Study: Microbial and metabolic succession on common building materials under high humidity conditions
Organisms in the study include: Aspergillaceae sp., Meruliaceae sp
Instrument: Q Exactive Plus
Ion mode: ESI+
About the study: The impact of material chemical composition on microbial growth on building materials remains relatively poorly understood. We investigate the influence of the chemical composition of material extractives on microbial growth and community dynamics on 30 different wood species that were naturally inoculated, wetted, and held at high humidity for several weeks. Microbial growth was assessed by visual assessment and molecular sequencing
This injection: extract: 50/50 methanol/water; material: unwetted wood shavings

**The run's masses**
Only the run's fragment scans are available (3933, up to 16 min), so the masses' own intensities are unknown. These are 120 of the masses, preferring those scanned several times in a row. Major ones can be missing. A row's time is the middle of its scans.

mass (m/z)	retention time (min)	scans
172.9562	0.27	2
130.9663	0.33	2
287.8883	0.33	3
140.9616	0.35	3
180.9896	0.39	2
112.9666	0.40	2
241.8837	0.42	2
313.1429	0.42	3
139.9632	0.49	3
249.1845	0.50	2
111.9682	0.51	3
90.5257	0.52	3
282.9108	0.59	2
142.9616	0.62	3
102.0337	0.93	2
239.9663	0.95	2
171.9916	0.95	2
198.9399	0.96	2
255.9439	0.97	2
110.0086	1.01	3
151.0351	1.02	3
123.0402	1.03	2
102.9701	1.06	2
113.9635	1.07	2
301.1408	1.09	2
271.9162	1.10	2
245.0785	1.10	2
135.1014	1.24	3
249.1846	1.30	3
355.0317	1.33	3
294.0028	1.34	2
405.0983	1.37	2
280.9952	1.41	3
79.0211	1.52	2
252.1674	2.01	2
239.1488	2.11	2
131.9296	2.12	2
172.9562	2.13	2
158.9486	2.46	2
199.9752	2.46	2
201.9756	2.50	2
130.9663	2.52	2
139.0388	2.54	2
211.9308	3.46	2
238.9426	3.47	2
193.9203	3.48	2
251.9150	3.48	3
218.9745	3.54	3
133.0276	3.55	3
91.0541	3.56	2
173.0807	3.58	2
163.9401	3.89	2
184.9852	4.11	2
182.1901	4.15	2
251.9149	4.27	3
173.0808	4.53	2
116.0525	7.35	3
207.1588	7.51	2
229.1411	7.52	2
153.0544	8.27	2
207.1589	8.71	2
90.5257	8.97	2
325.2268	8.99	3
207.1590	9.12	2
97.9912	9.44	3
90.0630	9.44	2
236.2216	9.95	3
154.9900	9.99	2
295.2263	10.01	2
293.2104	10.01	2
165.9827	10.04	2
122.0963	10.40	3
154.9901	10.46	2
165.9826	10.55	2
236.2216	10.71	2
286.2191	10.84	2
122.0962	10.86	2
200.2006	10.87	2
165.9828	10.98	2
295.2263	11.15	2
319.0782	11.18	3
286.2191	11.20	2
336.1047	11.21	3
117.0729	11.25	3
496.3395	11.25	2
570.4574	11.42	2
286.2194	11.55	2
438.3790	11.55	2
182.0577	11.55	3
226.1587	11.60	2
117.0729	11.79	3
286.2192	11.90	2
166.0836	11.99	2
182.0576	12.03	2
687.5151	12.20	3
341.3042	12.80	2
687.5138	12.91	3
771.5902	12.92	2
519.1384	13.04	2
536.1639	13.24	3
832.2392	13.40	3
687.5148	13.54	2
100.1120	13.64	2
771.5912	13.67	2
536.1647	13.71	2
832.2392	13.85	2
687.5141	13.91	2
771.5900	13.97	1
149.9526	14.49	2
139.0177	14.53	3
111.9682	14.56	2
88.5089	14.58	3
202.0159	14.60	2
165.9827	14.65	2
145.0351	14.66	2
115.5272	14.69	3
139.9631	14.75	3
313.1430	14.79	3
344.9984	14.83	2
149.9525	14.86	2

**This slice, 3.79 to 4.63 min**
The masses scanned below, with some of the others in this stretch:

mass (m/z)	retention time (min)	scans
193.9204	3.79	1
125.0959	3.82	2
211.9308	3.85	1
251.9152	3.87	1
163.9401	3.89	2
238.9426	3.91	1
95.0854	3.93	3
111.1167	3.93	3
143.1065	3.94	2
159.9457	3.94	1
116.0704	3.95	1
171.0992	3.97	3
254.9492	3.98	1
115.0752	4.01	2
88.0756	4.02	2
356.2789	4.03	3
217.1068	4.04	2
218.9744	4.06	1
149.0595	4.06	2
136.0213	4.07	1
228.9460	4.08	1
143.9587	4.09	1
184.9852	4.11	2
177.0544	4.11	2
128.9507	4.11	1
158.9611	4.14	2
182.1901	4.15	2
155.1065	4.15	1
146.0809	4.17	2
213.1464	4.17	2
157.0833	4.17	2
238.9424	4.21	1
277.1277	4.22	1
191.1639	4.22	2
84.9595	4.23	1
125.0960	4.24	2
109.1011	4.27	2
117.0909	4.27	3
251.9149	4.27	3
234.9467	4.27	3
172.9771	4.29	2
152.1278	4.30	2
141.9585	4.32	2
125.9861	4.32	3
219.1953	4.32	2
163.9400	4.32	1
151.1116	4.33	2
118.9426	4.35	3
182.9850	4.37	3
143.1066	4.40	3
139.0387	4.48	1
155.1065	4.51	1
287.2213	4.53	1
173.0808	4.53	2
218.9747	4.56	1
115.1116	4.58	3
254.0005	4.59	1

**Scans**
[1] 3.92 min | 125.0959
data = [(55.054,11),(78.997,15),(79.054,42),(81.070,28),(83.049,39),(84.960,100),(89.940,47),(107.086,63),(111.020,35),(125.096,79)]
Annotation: Composition C8H13O+; not identified further.

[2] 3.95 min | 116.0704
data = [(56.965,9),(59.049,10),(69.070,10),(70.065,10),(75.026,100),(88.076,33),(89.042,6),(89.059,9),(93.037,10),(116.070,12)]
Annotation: Ion C5H10NO2+, likely [M+H]+ of C5H9NO2; structure open. Some main peaks are unassigned, so the spectrum may be mixed.

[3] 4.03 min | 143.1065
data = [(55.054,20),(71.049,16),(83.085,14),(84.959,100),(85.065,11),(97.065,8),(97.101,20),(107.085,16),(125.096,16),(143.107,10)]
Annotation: Ion C8H15O2+, likely [M+H]+ of C8H14O2; structure open. Estimated probability 0.91.
Peaks: 55.054 C4H7+ loss of C4H8O2 | 71.049 C4H7O+ loss of C4H8O | 83.085 C6H11+ loss of C2H4O2 | 85.065 C5H9O+ loss of C3H6O | 97.065 C6H9O+ loss of C2H6O | 97.101 C7H13+ loss of CH2O2 | 107.085 C8H11+ loss of 2 H2O | 125.096 C8H13O+ loss of H2O | 143.107 C8H15O2+ (precursor)

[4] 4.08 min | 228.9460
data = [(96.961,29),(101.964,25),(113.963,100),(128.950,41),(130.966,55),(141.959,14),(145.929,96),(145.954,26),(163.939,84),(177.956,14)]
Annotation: Likely inorganic or metal-containing ion. Estimated probability 0.80.

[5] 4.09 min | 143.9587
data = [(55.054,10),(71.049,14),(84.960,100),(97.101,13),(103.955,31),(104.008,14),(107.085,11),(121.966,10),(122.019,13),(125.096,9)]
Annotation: Formula: undetermined. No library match.

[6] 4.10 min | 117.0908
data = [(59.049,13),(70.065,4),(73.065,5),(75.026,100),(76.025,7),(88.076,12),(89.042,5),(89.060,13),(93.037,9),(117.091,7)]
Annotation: Composition C6H13O2+; not identified further. A better scan would help confirm this. Some main peaks are unassigned, so the spectrum may be mixed.

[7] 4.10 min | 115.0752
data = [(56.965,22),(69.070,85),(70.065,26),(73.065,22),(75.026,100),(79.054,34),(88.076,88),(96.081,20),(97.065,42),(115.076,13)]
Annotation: Mass differences fit H2O to 97.065, 2 H2O to 79.054, C2H2O to 73.065, CH2O2 to 69.070. By mass alone: 70.065 C4H8N+, 69.070 C5H9+. Possible markers: 70.065 (proline immonium). Formula: undetermined. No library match.

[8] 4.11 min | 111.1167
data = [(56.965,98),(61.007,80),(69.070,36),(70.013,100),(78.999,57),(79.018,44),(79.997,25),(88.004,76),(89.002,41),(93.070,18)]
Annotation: Tentative composition C8H15+. This spectrum alone may not be enough to confirm it. Some main peaks are unassigned, so the spectrum may be mixed.

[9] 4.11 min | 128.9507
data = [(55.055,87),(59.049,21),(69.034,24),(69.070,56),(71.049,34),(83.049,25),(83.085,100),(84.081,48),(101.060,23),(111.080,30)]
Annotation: Formula: undetermined. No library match.

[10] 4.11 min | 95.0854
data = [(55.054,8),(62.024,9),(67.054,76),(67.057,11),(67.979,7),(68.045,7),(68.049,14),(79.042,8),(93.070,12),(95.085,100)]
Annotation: Tentative composition C7H11+. A better scan would help confirm this. Estimated probability 0.85.
Peaks: 55.054 C4H7+ loss of C3H4 | 67.054 C5H7+ loss of C2H4 | 95.085 C7H11+ (precursor)

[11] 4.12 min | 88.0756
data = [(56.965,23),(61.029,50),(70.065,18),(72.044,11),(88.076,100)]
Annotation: Ion C4H10NO+, likely [M+H]+ of C4H9NO; structure open.

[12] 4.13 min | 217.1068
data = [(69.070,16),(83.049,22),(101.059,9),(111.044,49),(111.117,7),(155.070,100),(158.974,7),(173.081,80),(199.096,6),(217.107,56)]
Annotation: Tentatively Lactone G (AA-DEG), O=C1CCCCC(=O)OCCOCCO1 (C10H16O5, [M+H]+). Estimated probability 0.61.
Candidates for C10H16O5 [M+H]+, with the chance of each: Lactone G (AA-DEG), O=C1CCCCC(=O)OCCOCCO1, p=61% | none of these, p=39%
Peaks: 69.070 C5H9+ | 83.049 C5H7O+ | 101.059 C5H9O2+ | 111.044 C6H7O2+ | 111.117 C8H15+ | 155.070 C8H11O3+ loss of C2H6O2 | 173.081 C8H13O4+ loss of C2H4O | 199.096 C10H15O4+ loss of H2O | 217.107 C10H17O5+ (precursor)

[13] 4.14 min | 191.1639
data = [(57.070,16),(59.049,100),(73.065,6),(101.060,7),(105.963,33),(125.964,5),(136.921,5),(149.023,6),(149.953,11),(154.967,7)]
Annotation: Ion C10H23O3+, likely [M+H]+ of C10H22O3; structure open. Estimated probability 0.82.
Candidates for C10H22O3 [M+H]+, with the chance of each: 1-(1-butoxypropan-2-yloxy)propan-2-ol, CCCCOCC(C)OCC(C)O, p=18% | 2-(2-butoxypropoxy)propan-1-ol, CCCCOC(C)COC(C)CO, p=5% | none of these, p=77%
Peaks: 57.070 C4H9+ | 59.049 C3H7O+ | 73.065 C4H9O+ | 101.060 C5H9O2+

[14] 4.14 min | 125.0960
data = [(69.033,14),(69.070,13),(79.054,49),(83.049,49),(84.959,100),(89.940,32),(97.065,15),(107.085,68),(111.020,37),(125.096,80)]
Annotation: Ion C8H13O+, likely [M+H]+ of C8H12O; structure open. Estimated probability 0.73.
Candidates for C8H12O [M+H]+, with the chance of each: 2,3-Dimethyl-2-cyclohexen-1-one, CC1=C(C)C(=O)CCC1, p=13% | 6-methylcyclohept-2-en-1-one, CC1CCC=CC(=O)C1, p=6% | 1-Acetyl-1-cyclohexene, CC(=O)C1=CCCCC1, p=5% | none of these, p=76%
Peaks: 69.033 C4H5O+ loss of C4H8 | 69.070 C5H9+ loss of C3H4O | 79.054 C6H7+ loss of C2H6O | 83.049 C5H7O+ loss of C3H6 | 97.065 C6H9O+ loss of C2H4 | 107.085 C8H11+ loss of H2O | 125.096 C8H13O+ (precursor)

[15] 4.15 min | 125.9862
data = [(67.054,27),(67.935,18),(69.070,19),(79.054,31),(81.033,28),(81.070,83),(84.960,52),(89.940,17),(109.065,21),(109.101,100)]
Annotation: Formula: undetermined. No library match.

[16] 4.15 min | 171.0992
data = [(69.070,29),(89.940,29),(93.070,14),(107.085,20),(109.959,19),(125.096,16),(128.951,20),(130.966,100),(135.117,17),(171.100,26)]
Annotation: Composition C7H16NaO3+; not identified further. This ion alone may not settle the call. Some main peaks are unassigned, so the spectrum may be mixed.

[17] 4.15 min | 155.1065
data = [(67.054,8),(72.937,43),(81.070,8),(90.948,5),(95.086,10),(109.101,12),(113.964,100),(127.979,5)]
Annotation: Ion C9H15O2+, likely [M+H]+ of C9H14O2; structure open. Some main peaks are unassigned, so the spectrum may be mixed.

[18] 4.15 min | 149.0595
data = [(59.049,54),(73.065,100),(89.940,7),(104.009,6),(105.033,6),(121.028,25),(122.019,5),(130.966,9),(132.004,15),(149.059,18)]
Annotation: Composition C9H9O2+; not identified further.

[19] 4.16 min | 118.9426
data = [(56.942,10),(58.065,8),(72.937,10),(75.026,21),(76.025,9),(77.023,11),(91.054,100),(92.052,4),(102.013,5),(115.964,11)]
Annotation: Mass differences fit CH2O2 to 72.937. Formula: undetermined. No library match.

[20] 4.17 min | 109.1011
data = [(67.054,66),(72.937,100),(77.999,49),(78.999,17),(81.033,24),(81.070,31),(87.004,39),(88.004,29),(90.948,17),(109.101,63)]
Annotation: Tentative composition C8H13+. Some main peaks are unassigned, so the spectrum may be mixed.

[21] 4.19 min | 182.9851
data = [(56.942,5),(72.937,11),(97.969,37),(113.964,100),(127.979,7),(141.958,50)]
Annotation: Likely inorganic or metal-containing ion. Estimated probability 0.80.

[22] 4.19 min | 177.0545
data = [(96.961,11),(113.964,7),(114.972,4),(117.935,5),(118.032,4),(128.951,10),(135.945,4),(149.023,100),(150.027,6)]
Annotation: Tentatively Monoethyl phthalate, CCOC(=O)c1ccccc1C(=O)O (C10H10O4, [M+H-H2O]+). Estimated probability 0.52.
Candidates for C10H10O4 [M+H-H2O]+, with the chance of each: Monoethyl phthalate, CCOC(=O)c1ccccc1C(=O)O, p=52% | none of these, p=48%
Peaks: 149.023 C8H5O3+ loss of C2H4

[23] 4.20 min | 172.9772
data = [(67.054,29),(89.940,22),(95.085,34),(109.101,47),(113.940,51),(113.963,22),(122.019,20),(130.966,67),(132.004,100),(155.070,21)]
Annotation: Probably not a sample metabolite as such: iron adduct ion, FeC4H7NO3+. Estimated probability 0.96.

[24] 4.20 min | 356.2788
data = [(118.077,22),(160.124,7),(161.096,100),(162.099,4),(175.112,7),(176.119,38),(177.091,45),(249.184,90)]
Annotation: Tentatively 1,4-bis(2-tert-butylperoxypropan-2-yl)benzene, CC(C)(C)OOC(C)(C)c1ccc(C(C)(C)OOC(C)(C)C)cc1 (C20H34O4, [M+NH4]+). Estimated probability 0.57.
Candidates for C20H34O4 [M+NH4]+, with the chance of each: 1,4-bis(2-tert-butylperoxypropan-2-yl)benzene, CC(C)(C)OOC(C)(C)c1ccc(C(C)(C)OOC(C)(C)C)cc1, p=57% | none of these, p=43%
Peaks: 118.077 C9H10+• | 161.096 C11H13O+ | 175.112 C12H15O+ | 176.119 C12H16O+• | 177.091 C11H13O2+

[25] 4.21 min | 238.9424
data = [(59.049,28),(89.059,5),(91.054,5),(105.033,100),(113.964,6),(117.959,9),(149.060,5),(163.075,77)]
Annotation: Formula: undetermined. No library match.

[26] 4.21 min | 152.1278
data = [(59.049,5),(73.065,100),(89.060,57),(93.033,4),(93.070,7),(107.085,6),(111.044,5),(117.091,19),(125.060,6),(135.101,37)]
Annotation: Tentatively 2-(2-Ethoxyethoxy)ethanol, CCOCCOCCO (C6H14O3, [M+NH4]+). Estimated probability 0.54.
Candidates for C6H14O3 [M+NH4]+, with the chance of each: 2-(2-Ethoxyethoxy)ethanol, CCOCCOCCO, p=54% | none of these, p=46%
Peaks: 59.049 C3H7O+ | 73.065 C4H9O+ | 89.060 C4H9O2+ | 117.091 C6H13O2+ loss of H2O + NH3 | 135.101 C6H15O3+ loss of NH3

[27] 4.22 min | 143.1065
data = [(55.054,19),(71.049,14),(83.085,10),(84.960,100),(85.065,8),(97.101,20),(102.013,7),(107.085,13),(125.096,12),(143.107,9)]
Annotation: Ion C8H15O2+, likely [M+H]+ of C8H14O2; structure open. Some main peaks are unassigned, so the spectrum may be mixed.

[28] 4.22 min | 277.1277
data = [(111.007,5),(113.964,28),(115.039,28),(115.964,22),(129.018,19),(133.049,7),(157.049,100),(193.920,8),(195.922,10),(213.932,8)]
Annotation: [M+H]+ of C12H20O7, probably Triethyl citrate, CCOC(=O)CC(O)(CC(=O)OCC)C(=O)OCC. Estimated probability 0.73. Likely class: Carboxylic acids and derivatives.
Candidates for C12H20O7 [M+H]+, with the chance of each: Triethyl citrate, CCOC(=O)CC(O)(CC(=O)OCC)C(=O)OCC, p=73% | none of these, p=27%
Peaks: 111.007 C5H3O3+ | 115.039 C5H7O3+ | 129.018 C5H5O4+ | 133.049 C5H9O4+ | 157.049 C7H9O4+

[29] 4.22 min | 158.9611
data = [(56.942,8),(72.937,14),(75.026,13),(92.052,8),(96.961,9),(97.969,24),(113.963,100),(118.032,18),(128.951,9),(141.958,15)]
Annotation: Likely inorganic or metal-containing ion. Estimated probability 0.80.

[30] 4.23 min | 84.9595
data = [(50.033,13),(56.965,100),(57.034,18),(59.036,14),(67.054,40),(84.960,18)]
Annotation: Mass differences fit CO to 56.965. Formula: undetermined. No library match.

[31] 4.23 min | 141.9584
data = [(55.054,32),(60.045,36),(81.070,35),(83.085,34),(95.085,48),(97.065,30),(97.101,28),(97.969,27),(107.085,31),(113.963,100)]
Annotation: Probably not a sample metabolite as such: iron adduct ion, FeC3H4NO2+. Estimated probability 0.97.

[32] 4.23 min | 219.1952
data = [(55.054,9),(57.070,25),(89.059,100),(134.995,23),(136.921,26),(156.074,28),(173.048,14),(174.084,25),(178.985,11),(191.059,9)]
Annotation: Tentative composition C12H27O3+.

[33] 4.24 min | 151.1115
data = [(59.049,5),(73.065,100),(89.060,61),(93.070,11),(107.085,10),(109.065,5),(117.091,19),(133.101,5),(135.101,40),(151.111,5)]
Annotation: Composition C10H15O+; not identified further. Some main peaks are unassigned, so the spectrum may be mixed.

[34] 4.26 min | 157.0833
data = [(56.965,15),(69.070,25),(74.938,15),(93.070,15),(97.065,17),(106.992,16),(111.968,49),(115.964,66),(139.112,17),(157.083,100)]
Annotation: Composition C6H14NaO3+; not identified further. This ion alone may not settle the call. Some main peaks are unassigned, so the spectrum may be mixed.

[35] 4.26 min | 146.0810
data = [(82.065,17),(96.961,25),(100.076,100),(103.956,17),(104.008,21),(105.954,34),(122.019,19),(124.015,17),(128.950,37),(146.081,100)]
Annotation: Ion C6H12NO3+, likely [M+H]+ of C6H11NO3; structure open.

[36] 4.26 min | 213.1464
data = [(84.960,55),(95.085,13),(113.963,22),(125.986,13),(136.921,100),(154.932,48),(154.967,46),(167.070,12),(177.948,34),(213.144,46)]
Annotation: Tentative composition C10H22NaO3+. This ion alone may not settle the call. Some main peaks are unassigned, so the spectrum may be mixed.

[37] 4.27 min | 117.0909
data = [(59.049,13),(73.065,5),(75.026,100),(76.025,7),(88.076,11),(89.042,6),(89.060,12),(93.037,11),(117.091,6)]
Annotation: Composition C6H13O2+; not identified further. A better scan would help confirm this. Some main peaks are unassigned, so the spectrum may be mixed.

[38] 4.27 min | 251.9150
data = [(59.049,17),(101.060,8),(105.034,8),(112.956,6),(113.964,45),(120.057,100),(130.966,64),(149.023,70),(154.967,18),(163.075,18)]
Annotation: Formula: undetermined. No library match.

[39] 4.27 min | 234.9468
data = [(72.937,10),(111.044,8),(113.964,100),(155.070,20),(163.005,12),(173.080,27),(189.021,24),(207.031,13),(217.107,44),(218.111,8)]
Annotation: Probably not a sample metabolite as such: iron adduct ion, FeC4H7N2O4S+. Estimated probability 0.74.

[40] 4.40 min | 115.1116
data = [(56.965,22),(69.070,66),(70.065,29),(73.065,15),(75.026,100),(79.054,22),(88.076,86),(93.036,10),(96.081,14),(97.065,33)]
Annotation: Mass differences fit C3H6 to 73.065, C2H6O to 69.070. By mass alone: 70.065 C4H8N+, 69.070 C5H9+. Possible markers: 70.065 (proline immonium). Formula: undetermined. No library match.

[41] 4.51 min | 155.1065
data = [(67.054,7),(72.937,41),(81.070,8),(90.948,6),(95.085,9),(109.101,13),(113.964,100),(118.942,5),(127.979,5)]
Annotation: Ion C9H15O2+, likely [M+H]+ of C9H14O2; structure open. Some main peaks are unassigned, so the spectrum may be mixed.

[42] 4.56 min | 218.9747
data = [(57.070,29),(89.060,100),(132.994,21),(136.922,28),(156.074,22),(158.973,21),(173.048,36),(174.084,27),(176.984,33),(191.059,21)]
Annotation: Formula: undetermined. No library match.

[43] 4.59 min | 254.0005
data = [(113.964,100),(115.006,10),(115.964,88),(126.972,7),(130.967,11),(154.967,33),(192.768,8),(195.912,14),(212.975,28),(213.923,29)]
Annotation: Formula candidates: C9H10ClNNaO2S+, score 0.09. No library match.

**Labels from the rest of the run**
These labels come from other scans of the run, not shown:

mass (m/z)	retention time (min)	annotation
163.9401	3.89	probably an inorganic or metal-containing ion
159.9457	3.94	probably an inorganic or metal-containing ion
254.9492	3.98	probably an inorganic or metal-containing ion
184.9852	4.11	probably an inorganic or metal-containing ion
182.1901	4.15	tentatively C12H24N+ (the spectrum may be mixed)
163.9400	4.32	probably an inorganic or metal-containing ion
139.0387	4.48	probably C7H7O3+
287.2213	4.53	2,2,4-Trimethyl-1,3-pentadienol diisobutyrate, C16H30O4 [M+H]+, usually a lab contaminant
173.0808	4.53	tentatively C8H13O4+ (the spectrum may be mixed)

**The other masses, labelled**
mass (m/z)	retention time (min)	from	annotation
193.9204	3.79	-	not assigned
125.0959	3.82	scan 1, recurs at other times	probably C8H13O+ (perhaps background, or a peak's tail)
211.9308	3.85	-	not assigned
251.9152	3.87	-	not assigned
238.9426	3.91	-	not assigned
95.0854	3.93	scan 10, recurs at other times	tentatively C7H11+ (perhaps background, or a peak's tail)
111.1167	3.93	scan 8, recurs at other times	tentatively C8H15+ (the spectrum may be mixed) (perhaps background, or a peak's tail)
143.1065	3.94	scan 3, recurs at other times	probably C8H14O2 [M+H]+ (perhaps background, or a peak's tail)
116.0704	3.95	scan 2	probably C5H9NO2 [M+H]+ (the spectrum may be mixed)
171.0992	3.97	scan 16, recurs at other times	probably C7H16NaO3+ (the spectrum may be mixed) (perhaps background, or a peak's tail)
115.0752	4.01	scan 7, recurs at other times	not assigned (perhaps background, or a peak's tail)
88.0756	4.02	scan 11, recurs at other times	probably C4H9NO [M+H]+ (perhaps background, or a peak's tail)
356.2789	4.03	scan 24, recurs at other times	tentatively 1,4-bis(2-tert-butylperoxypropan-2-yl)benzene, C20H34O4 [M+NH4]+, usually a lab contaminant (perhaps background, or a peak's tail)
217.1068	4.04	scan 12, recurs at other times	tentatively Lactone G (AA-DEG), C10H16O5 [M+H]+, usually a lab contaminant (perhaps background, or a peak's tail)
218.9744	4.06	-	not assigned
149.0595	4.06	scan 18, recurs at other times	probably C9H9O2+ (perhaps background, or a peak's tail)
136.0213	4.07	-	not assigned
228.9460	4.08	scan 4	probably an inorganic or metal-containing ion
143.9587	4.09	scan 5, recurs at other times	not assigned (perhaps background, or a peak's tail)
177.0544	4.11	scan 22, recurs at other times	tentatively Monoethyl phthalate, C10H10O4 [M+H-H2O]+, usually a lab contaminant (perhaps background, or a peak's tail)
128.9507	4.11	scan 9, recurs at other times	not assigned (perhaps background, or a peak's tail)
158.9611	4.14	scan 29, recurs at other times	probably an inorganic or metal-containing ion (perhaps background, or a peak's tail)
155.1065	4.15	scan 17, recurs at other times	probably C9H14O2 [M+H]+ (the spectrum may be mixed) (perhaps background, or a peak's tail)
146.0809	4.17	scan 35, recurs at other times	probably C6H11NO3 [M+H]+ (perhaps background, or a peak's tail)
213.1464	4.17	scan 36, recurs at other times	tentatively C10H22NaO3+ (the spectrum may be mixed) (perhaps background, or a peak's tail)
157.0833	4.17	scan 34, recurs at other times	probably C6H14NaO3+ (the spectrum may be mixed) (perhaps background, or a peak's tail)
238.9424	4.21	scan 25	not assigned
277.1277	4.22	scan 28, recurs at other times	likely Triethyl citrate, C12H20O7 [M+H]+, usually a lab contaminant (perhaps background, or a peak's tail)
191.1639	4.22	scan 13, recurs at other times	probably C10H22O3 [M+H]+ (perhaps background, or a peak's tail)
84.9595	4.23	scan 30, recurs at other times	not assigned (perhaps background, or a peak's tail)
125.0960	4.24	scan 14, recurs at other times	probably C8H12O [M+H]+ (perhaps background, or a peak's tail)
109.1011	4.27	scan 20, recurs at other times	tentatively C8H13+ (the spectrum may be mixed) (perhaps background, or a peak's tail)
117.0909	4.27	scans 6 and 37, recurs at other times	probably C6H13O2+ (the spectrum may be mixed) (perhaps background, or a peak's tail)
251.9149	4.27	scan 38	not assigned
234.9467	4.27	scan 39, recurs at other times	probably an iron adduct ion (perhaps background, or a peak's tail)
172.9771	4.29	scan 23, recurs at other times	probably an iron adduct ion (perhaps background, or a peak's tail)
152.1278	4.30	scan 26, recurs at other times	tentatively 2-(2-Ethoxyethoxy)ethanol, C6H14O3 [M+NH4]+, usually a lab contaminant (perhaps background, or a peak's tail)
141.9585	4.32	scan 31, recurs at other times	probably an iron adduct ion (perhaps background, or a peak's tail)
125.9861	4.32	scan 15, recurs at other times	not assigned (perhaps background, or a peak's tail)
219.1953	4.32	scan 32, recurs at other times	tentatively C12H27O3+ (perhaps background, or a peak's tail)
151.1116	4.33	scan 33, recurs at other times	probably C10H15O+ (the spectrum may be mixed) (perhaps background, or a peak's tail)
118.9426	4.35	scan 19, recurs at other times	not assigned (perhaps background, or a peak's tail)
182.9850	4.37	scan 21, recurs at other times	probably an inorganic or metal-containing ion (perhaps background, or a peak's tail)
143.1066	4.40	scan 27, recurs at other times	probably C8H14O2 [M+H]+ (the spectrum may be mixed) (perhaps background, or a peak's tail)
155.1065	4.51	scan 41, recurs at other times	probably C9H14O2 [M+H]+ (the spectrum may be mixed) (perhaps background, or a peak's tail)
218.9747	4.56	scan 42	not assigned
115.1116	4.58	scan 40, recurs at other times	not assigned (perhaps background, or a peak's tail)
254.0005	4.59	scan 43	not assigned